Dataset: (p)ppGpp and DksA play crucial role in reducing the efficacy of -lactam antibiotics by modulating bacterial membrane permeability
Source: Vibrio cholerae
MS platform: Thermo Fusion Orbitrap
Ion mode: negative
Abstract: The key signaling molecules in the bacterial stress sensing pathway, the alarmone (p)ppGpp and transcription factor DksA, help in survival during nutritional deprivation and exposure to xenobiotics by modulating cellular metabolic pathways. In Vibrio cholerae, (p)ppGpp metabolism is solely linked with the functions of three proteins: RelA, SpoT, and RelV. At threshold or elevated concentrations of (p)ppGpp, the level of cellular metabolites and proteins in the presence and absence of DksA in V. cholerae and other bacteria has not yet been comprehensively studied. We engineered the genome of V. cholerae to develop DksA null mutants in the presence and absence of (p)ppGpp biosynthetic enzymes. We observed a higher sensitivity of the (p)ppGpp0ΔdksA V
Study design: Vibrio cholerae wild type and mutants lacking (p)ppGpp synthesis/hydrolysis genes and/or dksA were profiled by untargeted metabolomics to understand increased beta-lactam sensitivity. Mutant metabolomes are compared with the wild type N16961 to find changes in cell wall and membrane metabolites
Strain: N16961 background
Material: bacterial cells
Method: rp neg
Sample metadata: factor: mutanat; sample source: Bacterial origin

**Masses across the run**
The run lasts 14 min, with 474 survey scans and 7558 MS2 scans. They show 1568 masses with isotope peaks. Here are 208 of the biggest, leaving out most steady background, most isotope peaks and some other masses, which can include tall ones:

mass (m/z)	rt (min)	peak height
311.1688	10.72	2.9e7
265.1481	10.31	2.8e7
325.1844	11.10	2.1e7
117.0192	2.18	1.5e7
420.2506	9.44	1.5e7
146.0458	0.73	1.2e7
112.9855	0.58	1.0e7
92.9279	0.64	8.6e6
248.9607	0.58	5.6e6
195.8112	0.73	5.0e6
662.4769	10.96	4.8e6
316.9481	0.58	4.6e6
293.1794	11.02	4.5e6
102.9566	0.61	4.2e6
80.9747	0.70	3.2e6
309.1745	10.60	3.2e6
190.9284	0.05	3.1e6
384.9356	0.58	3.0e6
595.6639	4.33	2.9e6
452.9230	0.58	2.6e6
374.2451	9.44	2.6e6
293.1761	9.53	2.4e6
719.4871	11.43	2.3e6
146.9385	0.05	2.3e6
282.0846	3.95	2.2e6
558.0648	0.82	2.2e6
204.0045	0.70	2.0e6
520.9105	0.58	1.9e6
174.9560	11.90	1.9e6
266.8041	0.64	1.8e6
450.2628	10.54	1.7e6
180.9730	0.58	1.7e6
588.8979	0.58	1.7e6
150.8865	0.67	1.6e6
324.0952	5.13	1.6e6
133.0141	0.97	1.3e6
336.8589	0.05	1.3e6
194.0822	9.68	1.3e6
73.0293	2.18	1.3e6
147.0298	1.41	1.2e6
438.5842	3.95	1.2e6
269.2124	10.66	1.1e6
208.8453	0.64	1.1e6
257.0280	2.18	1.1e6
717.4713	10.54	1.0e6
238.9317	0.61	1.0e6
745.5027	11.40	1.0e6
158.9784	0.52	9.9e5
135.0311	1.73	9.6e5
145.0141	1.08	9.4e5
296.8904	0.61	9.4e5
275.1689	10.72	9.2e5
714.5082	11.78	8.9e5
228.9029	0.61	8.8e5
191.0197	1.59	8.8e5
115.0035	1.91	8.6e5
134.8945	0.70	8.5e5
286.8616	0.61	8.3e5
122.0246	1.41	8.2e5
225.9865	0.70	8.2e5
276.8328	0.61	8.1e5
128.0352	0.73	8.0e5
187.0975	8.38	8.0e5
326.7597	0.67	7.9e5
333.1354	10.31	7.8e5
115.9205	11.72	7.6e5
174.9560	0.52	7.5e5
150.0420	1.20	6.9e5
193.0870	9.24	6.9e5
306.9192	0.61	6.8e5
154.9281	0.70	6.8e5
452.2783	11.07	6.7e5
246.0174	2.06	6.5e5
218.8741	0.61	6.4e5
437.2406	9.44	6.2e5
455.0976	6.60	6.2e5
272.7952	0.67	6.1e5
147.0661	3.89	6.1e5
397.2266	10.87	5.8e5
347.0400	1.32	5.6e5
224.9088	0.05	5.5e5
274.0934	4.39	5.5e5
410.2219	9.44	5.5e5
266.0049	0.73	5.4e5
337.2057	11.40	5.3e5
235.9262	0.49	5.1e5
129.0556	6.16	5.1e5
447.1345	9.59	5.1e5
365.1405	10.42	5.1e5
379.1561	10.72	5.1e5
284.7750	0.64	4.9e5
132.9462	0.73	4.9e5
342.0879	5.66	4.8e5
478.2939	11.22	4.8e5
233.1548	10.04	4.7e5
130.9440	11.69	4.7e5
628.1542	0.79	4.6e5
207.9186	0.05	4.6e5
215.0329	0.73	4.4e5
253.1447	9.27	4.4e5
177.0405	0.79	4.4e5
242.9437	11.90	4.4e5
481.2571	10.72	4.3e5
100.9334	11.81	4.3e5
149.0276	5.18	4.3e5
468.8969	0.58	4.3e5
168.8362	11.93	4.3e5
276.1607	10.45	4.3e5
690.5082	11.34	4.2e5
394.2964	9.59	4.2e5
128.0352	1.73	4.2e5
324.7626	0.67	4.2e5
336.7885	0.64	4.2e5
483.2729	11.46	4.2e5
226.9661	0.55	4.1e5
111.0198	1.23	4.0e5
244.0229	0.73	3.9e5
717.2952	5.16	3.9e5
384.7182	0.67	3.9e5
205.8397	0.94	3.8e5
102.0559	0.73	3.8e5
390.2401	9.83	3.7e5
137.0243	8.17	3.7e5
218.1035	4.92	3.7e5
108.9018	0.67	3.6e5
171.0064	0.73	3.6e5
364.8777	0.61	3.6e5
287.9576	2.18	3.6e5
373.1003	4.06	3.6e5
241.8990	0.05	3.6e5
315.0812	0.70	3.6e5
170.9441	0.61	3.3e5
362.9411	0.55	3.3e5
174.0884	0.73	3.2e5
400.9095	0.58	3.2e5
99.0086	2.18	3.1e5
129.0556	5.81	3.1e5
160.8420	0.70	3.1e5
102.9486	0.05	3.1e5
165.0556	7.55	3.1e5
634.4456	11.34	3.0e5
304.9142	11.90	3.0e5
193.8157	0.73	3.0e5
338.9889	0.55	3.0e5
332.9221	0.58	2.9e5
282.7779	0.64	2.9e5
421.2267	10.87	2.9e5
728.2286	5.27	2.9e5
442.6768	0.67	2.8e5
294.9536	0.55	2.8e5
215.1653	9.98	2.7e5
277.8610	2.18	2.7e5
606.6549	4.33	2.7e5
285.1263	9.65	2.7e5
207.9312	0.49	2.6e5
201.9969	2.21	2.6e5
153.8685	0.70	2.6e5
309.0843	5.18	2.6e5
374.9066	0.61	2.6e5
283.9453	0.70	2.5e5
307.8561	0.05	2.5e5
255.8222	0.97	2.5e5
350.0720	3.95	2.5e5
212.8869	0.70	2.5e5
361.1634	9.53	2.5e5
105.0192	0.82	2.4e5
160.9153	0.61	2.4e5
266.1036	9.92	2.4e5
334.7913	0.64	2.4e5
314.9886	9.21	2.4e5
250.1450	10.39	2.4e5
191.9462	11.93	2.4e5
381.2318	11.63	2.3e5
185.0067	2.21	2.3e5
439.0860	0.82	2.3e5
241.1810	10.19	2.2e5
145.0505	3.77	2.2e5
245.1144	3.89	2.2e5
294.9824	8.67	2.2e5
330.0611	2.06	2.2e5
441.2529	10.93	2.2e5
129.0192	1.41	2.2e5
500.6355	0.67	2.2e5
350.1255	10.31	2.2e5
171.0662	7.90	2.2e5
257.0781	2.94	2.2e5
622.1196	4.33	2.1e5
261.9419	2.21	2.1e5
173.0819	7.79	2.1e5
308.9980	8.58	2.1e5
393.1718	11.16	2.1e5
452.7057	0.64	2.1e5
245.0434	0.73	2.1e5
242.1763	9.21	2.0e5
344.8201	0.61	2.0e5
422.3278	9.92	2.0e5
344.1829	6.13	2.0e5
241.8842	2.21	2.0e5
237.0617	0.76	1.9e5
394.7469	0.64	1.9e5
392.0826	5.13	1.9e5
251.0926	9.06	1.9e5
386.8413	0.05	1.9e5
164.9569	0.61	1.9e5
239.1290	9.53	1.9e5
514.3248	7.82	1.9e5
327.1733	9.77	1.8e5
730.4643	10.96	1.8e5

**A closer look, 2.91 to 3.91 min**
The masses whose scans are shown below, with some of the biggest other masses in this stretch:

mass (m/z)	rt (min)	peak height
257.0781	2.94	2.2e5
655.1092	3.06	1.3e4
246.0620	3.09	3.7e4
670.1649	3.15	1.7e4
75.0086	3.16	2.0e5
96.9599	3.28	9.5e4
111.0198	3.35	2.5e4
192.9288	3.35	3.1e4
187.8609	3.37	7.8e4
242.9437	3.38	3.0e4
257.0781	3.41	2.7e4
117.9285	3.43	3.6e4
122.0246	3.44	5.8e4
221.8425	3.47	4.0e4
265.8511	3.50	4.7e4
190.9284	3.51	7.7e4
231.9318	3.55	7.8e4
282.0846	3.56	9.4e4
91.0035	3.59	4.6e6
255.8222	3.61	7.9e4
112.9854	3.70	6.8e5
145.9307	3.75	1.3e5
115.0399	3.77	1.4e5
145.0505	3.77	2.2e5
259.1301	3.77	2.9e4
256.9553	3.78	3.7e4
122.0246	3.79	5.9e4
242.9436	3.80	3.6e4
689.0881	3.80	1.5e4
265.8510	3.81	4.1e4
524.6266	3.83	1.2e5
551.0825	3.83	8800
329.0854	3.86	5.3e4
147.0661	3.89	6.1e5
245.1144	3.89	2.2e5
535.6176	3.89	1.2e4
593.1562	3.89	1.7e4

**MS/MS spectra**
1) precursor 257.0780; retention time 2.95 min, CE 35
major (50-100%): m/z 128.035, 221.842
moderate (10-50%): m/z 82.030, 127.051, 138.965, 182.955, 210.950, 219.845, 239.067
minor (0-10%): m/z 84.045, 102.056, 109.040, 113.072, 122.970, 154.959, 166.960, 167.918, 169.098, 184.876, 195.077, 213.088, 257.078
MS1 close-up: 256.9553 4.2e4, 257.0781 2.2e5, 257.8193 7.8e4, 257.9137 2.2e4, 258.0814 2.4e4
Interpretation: Ion formula C10H13N2O6-; adduct and structure open. Estimated probability 1.00.
Peak formulas, by exact mass:
- 82.030 C4H4NO- (loss of C6H9NO5)
- 84.045 C4H6NO- (loss of C6H7NO5)
- 102.056 C4H8NO2- (loss of C6H5NO4)
- 109.040 C5H5N2O- (loss of C5H8O5)
- 113.072 C5H9N2O- (loss of C5H4O5)
- 127.051 C5H7N2O2- (loss of C5H6O4)
- 128.035 C5H6NO3- (loss of C5H7NO3)
- 169.098 C8H13N2O2- (loss of C2O4)
- 195.077 C9H11N2O3- (loss of CH2O3)
- 213.088 C9H13N2O4- (loss of CO2)
- 239.067 C10H11N2O5- (loss of H2O)
- 257.078 precursor

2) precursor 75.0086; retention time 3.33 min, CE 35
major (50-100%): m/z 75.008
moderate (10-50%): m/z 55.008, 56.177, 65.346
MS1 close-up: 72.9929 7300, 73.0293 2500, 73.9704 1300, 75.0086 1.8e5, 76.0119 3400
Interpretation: Ion formula C2H3O3-; adduct and structure open. This scan alone may not settle the call.

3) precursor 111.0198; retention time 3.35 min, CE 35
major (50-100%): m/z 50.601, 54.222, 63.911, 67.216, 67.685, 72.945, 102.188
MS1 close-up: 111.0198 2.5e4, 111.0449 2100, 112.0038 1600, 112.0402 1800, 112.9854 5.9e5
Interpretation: Ion formula probably C4H3N2O2-. May be an in-source fragment. Some main peaks are unassigned, so the spectrum may be mixed.

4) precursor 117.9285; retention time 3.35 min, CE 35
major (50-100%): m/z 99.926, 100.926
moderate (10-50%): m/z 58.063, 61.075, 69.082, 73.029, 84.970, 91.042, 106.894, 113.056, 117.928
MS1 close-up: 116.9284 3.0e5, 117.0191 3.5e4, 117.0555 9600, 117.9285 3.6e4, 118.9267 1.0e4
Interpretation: Reads as inorganic or metal-containing ion. Estimated probability 0.80.

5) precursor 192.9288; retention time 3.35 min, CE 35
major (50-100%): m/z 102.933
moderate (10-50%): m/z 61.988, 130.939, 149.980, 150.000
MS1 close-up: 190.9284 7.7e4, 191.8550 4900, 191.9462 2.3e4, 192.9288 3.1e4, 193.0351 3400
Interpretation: Reads as inorganic or metal-containing ion. This scan alone may not settle the call. Estimated probability 0.78.

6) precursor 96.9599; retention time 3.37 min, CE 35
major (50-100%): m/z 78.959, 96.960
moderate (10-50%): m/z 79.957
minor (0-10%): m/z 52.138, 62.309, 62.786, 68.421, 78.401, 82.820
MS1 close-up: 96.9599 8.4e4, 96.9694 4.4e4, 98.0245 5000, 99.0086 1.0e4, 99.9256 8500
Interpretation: Reads as inorganic or metal-containing ion. This scan alone may not settle the call. Estimated probability 0.78.

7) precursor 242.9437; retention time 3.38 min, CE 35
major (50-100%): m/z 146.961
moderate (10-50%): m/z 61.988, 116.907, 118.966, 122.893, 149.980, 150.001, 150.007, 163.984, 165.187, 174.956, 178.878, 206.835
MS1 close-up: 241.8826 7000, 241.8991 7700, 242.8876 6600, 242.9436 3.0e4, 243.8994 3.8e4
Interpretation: Reads as inorganic or metal-containing ion. Estimated probability 0.80.

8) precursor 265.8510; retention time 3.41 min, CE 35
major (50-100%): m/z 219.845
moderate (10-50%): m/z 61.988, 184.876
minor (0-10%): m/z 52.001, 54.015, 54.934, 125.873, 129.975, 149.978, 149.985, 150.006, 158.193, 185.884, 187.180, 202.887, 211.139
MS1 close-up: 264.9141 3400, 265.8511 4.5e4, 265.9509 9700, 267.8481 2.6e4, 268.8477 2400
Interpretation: Reads as inorganic or metal-containing ion. Estimated probability 0.80.

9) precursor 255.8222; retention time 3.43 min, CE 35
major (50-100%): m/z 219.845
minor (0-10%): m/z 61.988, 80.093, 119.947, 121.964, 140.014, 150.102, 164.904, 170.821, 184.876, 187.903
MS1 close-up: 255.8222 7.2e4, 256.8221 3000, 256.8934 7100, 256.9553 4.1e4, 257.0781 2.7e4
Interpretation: Reads as inorganic or metal-containing ion. This scan alone may not settle the call. Estimated probability 0.78.

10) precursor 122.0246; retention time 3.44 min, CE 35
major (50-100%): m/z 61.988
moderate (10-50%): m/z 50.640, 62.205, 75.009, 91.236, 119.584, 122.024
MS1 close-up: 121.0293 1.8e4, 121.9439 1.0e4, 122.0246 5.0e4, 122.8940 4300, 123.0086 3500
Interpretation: Ion formula probably C6H4NO2-. This scan alone may not settle the call. Some main peaks are unassigned, so the spectrum may be mixed.

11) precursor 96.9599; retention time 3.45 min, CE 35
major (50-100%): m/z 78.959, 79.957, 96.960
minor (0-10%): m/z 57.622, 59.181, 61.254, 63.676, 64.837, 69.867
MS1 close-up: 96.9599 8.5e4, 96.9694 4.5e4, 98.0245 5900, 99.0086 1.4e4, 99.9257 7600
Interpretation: Reads as inorganic or metal-containing ion. This scan alone may not settle the call. Estimated probability 0.78.

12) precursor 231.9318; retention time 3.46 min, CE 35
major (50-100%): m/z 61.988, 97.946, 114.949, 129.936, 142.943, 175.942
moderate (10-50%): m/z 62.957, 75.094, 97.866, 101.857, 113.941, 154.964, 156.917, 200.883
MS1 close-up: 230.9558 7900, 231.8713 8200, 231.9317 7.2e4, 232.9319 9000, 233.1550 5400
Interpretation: Reads as inorganic or metal-containing ion. Estimated probability 0.65.

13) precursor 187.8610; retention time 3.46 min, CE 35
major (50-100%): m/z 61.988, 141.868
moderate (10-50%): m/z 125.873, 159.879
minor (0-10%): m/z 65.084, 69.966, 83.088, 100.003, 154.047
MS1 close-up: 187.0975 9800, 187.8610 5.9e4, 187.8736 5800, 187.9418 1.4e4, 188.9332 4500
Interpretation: Reads as inorganic or metal-containing ion. This scan alone may not settle the call. Estimated probability 0.78.

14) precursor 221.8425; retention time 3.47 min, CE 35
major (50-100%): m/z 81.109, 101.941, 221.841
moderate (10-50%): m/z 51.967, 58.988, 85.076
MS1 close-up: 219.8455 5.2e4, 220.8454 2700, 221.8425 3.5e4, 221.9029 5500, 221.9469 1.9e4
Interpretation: Reads as inorganic or metal-containing ion. Estimated probability 0.65.

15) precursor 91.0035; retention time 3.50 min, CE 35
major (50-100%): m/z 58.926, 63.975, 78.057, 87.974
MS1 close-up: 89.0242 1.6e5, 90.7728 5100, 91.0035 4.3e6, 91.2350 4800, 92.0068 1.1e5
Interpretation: Reads as inorganic or metal-containing ion. Estimated probability 0.65.

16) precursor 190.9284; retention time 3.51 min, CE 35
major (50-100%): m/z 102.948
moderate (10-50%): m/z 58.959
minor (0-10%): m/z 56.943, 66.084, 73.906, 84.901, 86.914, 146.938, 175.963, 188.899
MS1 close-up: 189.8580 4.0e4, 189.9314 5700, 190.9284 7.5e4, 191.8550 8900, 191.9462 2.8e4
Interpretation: Reads as inorganic or metal-containing ion. Estimated probability 0.80.

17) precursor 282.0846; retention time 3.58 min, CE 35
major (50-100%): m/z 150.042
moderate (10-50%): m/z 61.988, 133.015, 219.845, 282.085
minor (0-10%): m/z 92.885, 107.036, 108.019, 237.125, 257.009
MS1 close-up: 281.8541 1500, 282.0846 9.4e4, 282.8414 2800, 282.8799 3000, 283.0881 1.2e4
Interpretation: Ion formula C10H12N5O5-; adduct and structure open. Estimated probability 0.99.
Peak formulas, by exact mass:
- 107.036 C4H3N4- (loss of C6H9NO5)
- 108.019 C4H2N3O- (loss of C6H10N2O4)
- 150.042 C5H4N5O- (loss of C5H8O4)
- 282.085 precursor

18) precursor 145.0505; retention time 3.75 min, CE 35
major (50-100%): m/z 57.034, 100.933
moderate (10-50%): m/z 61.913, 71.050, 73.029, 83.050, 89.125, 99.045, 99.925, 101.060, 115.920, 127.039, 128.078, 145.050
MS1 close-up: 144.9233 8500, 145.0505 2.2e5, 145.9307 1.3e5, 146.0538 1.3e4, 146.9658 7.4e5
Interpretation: Ion formula C6H9O4-; adduct and structure open. Estimated probability 0.98.
Peak formulas, by exact mass:
- 57.034 C3H5O- (loss of C3H4O3)
- 71.050 C4H7O- (loss of C2H2O3)
- 73.029 C3H5O2- (loss of C3H4O2)
- 83.050 C5H7O- (loss of CH2O3)
- 99.045 C5H7O2- (loss of CH2O2)
- 101.060 C5H9O2- (loss of CO2)
- 127.039 C6H7O3- (loss of H2O)
- 145.050 precursor

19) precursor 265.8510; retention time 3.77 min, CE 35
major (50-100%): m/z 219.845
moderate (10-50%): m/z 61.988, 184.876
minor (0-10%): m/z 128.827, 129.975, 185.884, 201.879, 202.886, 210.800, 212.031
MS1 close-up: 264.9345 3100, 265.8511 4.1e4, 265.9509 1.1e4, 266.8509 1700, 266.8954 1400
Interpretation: Reads as inorganic or metal-containing ion. Estimated probability 0.80.

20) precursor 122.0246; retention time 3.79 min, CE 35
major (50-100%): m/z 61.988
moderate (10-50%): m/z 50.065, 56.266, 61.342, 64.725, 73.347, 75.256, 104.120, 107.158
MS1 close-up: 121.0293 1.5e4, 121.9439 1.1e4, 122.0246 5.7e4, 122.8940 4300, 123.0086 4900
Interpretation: Ion formula C6H4NO2-; adduct and structure open. This scan alone may not settle the call. Some main peaks are unassigned, so the spectrum may be mixed.

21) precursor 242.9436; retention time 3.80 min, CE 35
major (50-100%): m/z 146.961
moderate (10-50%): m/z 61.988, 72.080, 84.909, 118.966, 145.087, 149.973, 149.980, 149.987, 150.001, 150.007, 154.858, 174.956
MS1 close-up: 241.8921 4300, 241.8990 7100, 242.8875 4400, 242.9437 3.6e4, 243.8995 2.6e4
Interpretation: Reads as inorganic or metal-containing ion. This scan alone may not settle the call. Estimated probability 0.78.

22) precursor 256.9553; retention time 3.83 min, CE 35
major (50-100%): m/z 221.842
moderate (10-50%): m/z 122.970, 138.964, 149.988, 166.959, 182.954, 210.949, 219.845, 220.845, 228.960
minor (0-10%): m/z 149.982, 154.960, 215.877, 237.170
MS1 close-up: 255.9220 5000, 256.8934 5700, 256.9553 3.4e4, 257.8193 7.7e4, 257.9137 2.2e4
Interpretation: Reads as inorganic or metal-containing ion. Estimated probability 0.80.

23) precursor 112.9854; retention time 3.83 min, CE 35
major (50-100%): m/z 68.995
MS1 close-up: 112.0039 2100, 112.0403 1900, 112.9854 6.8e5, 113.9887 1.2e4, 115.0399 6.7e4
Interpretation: Tentatively Trifluoroacetic acid, O=C(O)C(F)(F)F (C2HF3O2, [M-H]-). Estimated probability 0.51.
Chance of each structure for C2HF3O2 [M-H]-:
- Trifluoroacetic acid, O=C(O)C(F)(F)F: 0.51
- none of these: 0.49
Peak formulas, by exact mass:
- 68.995 CF3- (loss of CO2)

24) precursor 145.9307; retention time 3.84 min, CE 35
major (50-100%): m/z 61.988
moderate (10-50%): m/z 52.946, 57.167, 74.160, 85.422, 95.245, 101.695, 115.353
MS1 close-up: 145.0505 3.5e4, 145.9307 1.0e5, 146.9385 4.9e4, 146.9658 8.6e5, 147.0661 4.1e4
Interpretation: Reads as inorganic or metal-containing ion. This scan alone may not settle the call. Estimated probability 0.78.

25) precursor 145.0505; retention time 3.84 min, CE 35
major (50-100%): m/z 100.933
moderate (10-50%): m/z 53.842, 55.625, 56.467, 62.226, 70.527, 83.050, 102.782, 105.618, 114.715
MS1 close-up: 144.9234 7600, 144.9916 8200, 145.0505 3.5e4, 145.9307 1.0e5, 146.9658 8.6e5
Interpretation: Ion formula probably C6H9O4-. Some main peaks are unassigned, so the spectrum may be mixed.

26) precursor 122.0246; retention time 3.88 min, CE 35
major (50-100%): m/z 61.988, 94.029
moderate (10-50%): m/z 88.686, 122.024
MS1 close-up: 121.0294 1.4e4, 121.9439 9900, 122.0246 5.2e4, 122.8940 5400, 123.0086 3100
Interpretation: Ion formula probably C6H4NO2-. Some main peaks are unassigned, so the spectrum may be mixed.

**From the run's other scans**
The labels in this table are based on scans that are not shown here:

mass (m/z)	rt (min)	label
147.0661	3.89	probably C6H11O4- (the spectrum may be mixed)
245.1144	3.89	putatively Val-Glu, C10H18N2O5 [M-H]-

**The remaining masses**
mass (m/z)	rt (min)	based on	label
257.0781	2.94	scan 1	C10H13N2O6-
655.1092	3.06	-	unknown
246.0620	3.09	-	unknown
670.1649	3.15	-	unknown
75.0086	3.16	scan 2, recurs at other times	probably C2H3O3- (perhaps background, or a peak's tail)
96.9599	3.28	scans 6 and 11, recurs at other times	probably an inorganic or metal-containing ion (perhaps background, or a peak's tail)
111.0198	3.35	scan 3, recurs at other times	tentatively C4H3N2O2- (the spectrum may be mixed) (perhaps background, or a peak's tail)
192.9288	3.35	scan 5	probably an inorganic or metal-containing ion
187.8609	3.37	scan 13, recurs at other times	probably an inorganic or metal-containing ion (perhaps background, or a peak's tail)
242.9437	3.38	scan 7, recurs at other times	probably an inorganic or metal-containing ion (perhaps background, or a peak's tail)
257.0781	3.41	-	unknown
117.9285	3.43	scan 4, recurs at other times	probably an inorganic or metal-containing ion (perhaps background, or a peak's tail)
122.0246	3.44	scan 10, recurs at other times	tentatively C6H4NO2- (the spectrum may be mixed) (perhaps background, or a peak's tail)
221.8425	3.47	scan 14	probably an inorganic or metal-containing ion
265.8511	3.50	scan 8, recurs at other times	probably an inorganic or metal-containing ion (perhaps background, or a peak's tail)
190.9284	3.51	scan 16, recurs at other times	probably an inorganic or metal-containing ion (perhaps background, or a peak's tail)
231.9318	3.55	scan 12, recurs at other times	probably an inorganic or metal-containing ion (perhaps background, or a peak's tail)
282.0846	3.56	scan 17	C10H12N5O5-
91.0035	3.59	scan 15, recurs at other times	probably an inorganic or metal-containing ion (perhaps background, or a peak's tail)
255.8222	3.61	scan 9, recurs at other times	probably an inorganic or metal-containing ion (perhaps background, or a peak's tail)
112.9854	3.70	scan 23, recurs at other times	tentatively Trifluoroacetic acid, C2HF3O2 [M-H]-, usually a lab contaminant (perhaps background, or a peak's tail)
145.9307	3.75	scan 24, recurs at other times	probably an inorganic or metal-containing ion (perhaps background, or a peak's tail)
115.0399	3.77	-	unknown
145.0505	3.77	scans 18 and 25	C6H9O4-
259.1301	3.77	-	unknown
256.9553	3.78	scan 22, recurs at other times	probably an inorganic or metal-containing ion (perhaps background, or a peak's tail)
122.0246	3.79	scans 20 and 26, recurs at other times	probably C6H4NO2- (the spectrum may be mixed) (perhaps background, or a peak's tail)
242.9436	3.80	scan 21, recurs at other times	probably an inorganic or metal-containing ion (perhaps background, or a peak's tail)
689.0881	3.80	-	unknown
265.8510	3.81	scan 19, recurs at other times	probably an inorganic or metal-containing ion (perhaps background, or a peak's tail)
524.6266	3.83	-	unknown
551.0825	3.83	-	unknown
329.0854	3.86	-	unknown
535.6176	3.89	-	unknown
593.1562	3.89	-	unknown